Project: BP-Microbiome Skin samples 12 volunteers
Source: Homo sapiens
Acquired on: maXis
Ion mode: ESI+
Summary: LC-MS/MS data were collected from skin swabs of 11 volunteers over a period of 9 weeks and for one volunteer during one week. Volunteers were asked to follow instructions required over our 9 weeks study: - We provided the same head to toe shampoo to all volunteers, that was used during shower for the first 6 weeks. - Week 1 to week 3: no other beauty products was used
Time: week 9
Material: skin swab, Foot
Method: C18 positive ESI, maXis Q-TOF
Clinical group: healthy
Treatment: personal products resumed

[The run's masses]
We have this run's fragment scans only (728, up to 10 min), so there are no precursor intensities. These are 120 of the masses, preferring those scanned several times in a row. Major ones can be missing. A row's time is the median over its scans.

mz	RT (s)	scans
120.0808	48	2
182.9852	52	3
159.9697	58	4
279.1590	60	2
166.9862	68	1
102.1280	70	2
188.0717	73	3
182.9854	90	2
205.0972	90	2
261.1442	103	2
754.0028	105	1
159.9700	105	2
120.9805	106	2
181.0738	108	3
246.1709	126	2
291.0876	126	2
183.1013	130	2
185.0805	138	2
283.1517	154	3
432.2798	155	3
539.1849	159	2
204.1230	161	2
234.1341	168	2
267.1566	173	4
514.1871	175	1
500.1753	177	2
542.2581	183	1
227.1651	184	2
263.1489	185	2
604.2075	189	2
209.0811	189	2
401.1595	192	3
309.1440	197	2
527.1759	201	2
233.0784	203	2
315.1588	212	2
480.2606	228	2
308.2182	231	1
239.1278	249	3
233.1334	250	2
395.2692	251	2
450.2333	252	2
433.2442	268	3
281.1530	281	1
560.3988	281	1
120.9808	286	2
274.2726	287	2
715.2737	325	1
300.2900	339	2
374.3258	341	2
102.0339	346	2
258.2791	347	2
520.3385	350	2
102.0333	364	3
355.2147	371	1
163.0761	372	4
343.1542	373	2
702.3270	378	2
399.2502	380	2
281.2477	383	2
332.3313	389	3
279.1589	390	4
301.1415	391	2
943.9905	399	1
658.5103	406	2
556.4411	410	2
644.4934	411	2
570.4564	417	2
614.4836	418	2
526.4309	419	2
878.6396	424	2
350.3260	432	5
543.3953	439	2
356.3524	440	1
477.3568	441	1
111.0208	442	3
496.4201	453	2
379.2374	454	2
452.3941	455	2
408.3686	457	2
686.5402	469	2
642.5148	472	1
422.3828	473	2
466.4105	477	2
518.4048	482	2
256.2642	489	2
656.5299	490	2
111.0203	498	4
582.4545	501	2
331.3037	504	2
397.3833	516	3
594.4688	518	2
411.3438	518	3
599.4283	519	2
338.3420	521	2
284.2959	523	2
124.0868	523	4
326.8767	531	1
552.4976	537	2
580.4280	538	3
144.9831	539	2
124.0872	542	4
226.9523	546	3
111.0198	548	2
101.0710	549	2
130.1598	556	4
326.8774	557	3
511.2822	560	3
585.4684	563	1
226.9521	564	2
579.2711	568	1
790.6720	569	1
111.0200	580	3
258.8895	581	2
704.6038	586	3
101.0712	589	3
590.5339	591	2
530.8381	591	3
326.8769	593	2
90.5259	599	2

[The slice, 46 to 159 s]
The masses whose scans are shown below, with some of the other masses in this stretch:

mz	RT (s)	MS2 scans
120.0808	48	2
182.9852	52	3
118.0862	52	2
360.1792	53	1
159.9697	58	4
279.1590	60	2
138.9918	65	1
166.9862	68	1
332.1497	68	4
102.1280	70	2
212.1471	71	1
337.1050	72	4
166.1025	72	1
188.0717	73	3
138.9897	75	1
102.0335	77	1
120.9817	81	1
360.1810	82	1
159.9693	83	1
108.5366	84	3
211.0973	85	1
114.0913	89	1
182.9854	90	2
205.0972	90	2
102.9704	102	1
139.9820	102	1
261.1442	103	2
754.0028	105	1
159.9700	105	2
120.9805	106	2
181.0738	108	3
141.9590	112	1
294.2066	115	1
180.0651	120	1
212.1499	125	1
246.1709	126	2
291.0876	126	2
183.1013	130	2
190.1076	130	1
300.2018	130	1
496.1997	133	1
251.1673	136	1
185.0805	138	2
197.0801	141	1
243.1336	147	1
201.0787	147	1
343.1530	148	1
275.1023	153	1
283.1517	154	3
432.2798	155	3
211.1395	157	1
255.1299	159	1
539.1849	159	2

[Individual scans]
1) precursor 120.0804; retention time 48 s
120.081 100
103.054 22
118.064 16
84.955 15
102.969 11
The ion is C8H10N+.

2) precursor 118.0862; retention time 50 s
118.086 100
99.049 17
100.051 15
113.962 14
Best ion formula, uncertain: C5H12NO2+.

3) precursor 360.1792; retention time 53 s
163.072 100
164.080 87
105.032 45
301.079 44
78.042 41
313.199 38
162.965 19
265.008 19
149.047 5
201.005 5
Best ion formula, uncertain: C20H26NO5+. This scan alone may not settle the call. Much of the strong signal is not assigned to this ion.

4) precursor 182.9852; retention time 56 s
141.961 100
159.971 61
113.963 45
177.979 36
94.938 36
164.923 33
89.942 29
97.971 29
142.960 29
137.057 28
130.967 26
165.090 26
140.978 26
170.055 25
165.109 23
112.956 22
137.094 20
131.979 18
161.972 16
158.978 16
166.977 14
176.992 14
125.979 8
Likely inorganic or metal-containing ion. This scan alone may not settle the call. Estimated probability 0.77.

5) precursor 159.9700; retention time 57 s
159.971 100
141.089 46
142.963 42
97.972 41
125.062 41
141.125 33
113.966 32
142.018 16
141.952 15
Best ion formula, uncertain: C4H2NO4S+. This scan alone may not settle the call. Much of the strong signal is not assigned to this ion.

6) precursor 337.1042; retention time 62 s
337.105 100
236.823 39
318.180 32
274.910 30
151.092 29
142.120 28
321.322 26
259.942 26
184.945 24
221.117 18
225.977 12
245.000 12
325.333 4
Best ion formula, uncertain: C18H18NaO5+. This ion alone may not settle the call. Much of the strong signal is not assigned to this ion.

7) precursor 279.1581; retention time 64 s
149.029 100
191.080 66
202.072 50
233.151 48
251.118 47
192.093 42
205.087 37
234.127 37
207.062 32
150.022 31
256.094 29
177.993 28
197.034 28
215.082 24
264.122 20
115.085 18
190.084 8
The ion is C16H23O4+. This scan alone may not settle the call. Much of the strong signal is not assigned to this ion.

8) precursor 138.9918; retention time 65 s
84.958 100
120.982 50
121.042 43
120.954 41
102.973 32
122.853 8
Reads as calcium adduct ion (CaCH7O5+). Estimated probability 0.79.

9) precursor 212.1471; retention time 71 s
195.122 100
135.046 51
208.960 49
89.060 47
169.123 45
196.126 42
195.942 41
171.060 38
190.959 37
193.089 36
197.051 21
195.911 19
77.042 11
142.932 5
Neutral losses: NH3 to 195.122.

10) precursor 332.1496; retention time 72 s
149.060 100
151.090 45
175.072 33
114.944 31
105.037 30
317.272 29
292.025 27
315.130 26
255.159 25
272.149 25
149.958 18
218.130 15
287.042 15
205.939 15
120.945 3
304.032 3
Best ion formula, uncertain: C18H22NO5+. This scan alone may not settle the call. Much of the strong signal is not assigned to this ion.

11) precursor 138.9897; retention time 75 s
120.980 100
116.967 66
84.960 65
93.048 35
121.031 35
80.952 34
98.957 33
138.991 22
Likely inorganic or metal-containing ion. Estimated probability 0.80.

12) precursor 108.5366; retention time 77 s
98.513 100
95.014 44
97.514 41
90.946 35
Likely inorganic or metal-containing ion. This scan alone may not settle the call. Estimated probability 0.75.

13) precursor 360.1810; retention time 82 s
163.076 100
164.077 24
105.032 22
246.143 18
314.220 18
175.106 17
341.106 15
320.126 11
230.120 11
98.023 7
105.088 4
Likely Di(propylene glycol) dibenzoate, CC(COCC(C)OC(=O)c1ccccc1)OC(=O)c1ccccc1 or a close isomer (C20H22O5, [M+NH4]+). This scan alone may not settle the call. Estimated probability 0.72.
Peaks: m/z 105.032 C7H5O+ | m/z 163.076 C10H11O2+ (C10H15NO3 lost)
Ranked candidates for C20H22O5 [M+NH4]+: Di(propylene glycol) dibenzoate, CC(COCC(C)OC(=O)c1ccccc1)OC(=O)c1ccccc1 41% | 2-(2-benzoyloxypropoxy)propyl benzoate, CC(COC(=O)c1ccccc1)OCC(C)OC(=O)c1ccccc1 15% | 2-(1-benzoyloxypropan-2-yloxy)propyl benzoate, CC(COC(=O)c1ccccc1)OC(C)COC(=O)c1ccccc1 7% | 3-(3-benzoyloxypropoxy)propyl benzoate, O=C(OCCCOCCCOC(=O)c1ccccc1)c1ccccc1 5% | not listed 32%

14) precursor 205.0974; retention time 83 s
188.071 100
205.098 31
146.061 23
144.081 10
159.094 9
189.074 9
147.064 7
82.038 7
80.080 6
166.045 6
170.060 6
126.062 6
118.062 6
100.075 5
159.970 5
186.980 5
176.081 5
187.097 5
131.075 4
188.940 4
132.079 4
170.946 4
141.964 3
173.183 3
Likely Tryptophan, NC(Cc1c[nH]c2ccccc12)C(=O)O (C11H12N2O2, [M+H]+). This scan alone may not settle the call. Estimated probability 0.72.
Peaks: m/z 100.075 C5H10NO+ (C6H3NO lost) | m/z 144.081 C10H10N+ (CH3NO2 lost) | m/z 146.061 C9H8NO+ (C2H5NO lost) | m/z 170.060 C11H8NO+ (H2O + NH3 lost) | m/z 188.071 C11H10NO2+ (NH3 lost) | m/z 205.098 C11H13N2O2+ (precursor)
Ranked candidates for C11H12N2O2 [M+H]+: Tryptophan, NC(Cc1c[nH]c2ccccc12)C(=O)O 72% | not listed 28%

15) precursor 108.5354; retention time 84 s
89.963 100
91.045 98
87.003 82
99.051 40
Likely inorganic or metal-containing ion. This scan alone may not settle the call. Estimated probability 0.76.

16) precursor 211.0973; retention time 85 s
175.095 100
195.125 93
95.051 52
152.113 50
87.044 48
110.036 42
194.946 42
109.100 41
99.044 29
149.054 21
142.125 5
Best ion formula, uncertain: C11H15O4+.

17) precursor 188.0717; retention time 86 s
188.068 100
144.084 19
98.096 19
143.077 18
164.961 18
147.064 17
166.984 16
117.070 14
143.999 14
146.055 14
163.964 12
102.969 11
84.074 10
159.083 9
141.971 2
Low-mass fragments fit 117.070 C9H9+, 98.096 C6H12N+.

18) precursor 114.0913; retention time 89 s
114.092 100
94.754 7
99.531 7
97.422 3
The ion is C6H12NO+. This scan alone may not settle the call.

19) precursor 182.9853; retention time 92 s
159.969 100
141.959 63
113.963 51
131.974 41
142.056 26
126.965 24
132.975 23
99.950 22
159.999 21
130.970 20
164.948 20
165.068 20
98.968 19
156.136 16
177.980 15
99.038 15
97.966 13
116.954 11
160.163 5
Likely inorganic or metal-containing ion. This scan alone may not settle the call. Estimated probability 0.78.

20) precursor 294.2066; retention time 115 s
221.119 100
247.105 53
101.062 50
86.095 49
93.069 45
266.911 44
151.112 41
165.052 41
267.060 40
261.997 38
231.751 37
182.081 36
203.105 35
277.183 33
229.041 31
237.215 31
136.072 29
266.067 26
Best ion formula, uncertain: C17H28NO3+. Much of the strong signal is not assigned to this ion.

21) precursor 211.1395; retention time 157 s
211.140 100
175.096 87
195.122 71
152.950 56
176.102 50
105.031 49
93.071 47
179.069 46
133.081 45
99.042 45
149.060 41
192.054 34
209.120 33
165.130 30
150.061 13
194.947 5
Neutral losses: H2O + NH3 to 176.102.

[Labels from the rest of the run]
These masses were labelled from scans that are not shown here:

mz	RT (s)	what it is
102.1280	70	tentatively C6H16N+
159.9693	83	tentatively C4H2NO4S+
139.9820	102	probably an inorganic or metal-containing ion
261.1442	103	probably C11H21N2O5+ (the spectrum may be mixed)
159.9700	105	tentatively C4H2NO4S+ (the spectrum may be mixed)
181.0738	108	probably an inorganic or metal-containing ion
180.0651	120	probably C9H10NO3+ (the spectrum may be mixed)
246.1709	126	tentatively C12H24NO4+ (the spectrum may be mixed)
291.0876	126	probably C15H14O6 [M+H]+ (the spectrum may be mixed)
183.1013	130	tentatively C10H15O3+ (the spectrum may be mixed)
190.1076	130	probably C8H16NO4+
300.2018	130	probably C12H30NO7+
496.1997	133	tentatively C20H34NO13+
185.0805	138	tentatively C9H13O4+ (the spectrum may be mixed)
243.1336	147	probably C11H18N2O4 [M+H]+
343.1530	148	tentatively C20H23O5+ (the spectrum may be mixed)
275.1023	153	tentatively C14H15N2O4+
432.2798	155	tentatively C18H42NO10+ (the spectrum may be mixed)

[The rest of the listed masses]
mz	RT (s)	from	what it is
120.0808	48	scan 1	probably C8H10N+
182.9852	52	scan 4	probably an inorganic or metal-containing ion
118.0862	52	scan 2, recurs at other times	tentatively C5H12NO2+ (perhaps background, or a peak's tail)
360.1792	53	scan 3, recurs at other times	tentatively C20H26NO5+ (the spectrum may be mixed) (perhaps background, or a peak's tail)
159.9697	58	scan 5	tentatively C4H2NO4S+ (the spectrum may be mixed)
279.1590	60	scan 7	probably C16H23O4+ (the spectrum may be mixed)
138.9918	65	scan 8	probably a calcium adduct ion
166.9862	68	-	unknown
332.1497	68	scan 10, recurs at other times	tentatively C18H22NO5+ (the spectrum may be mixed) (perhaps background, or a peak's tail)
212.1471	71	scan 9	unknown
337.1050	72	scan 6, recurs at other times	tentatively C18H18NaO5+ (the spectrum may be mixed) (perhaps background, or a peak's tail)
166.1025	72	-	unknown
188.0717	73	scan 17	unknown
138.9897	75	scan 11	probably an inorganic or metal-containing ion
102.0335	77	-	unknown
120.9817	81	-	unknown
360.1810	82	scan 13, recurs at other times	likely Di(propylene glycol) dibenzoate or an isomer, C20H22O5 [M+NH4]+, usually a lab contaminant (perhaps background, or a peak's tail)
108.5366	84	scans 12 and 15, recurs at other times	probably an inorganic or metal-containing ion (perhaps background, or a peak's tail)
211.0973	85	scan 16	tentatively C11H15O4+
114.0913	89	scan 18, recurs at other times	probably C6H12NO+ (perhaps background, or a peak's tail)
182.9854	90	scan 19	probably an inorganic or metal-containing ion
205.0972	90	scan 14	likely Tryptophan, C11H12N2O2 [M+H]+
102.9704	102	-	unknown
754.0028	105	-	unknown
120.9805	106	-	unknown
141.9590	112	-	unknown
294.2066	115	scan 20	tentatively C17H28NO3+ (the spectrum may be mixed)
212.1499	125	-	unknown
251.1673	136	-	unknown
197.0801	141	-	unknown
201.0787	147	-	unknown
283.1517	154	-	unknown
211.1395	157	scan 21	unknown
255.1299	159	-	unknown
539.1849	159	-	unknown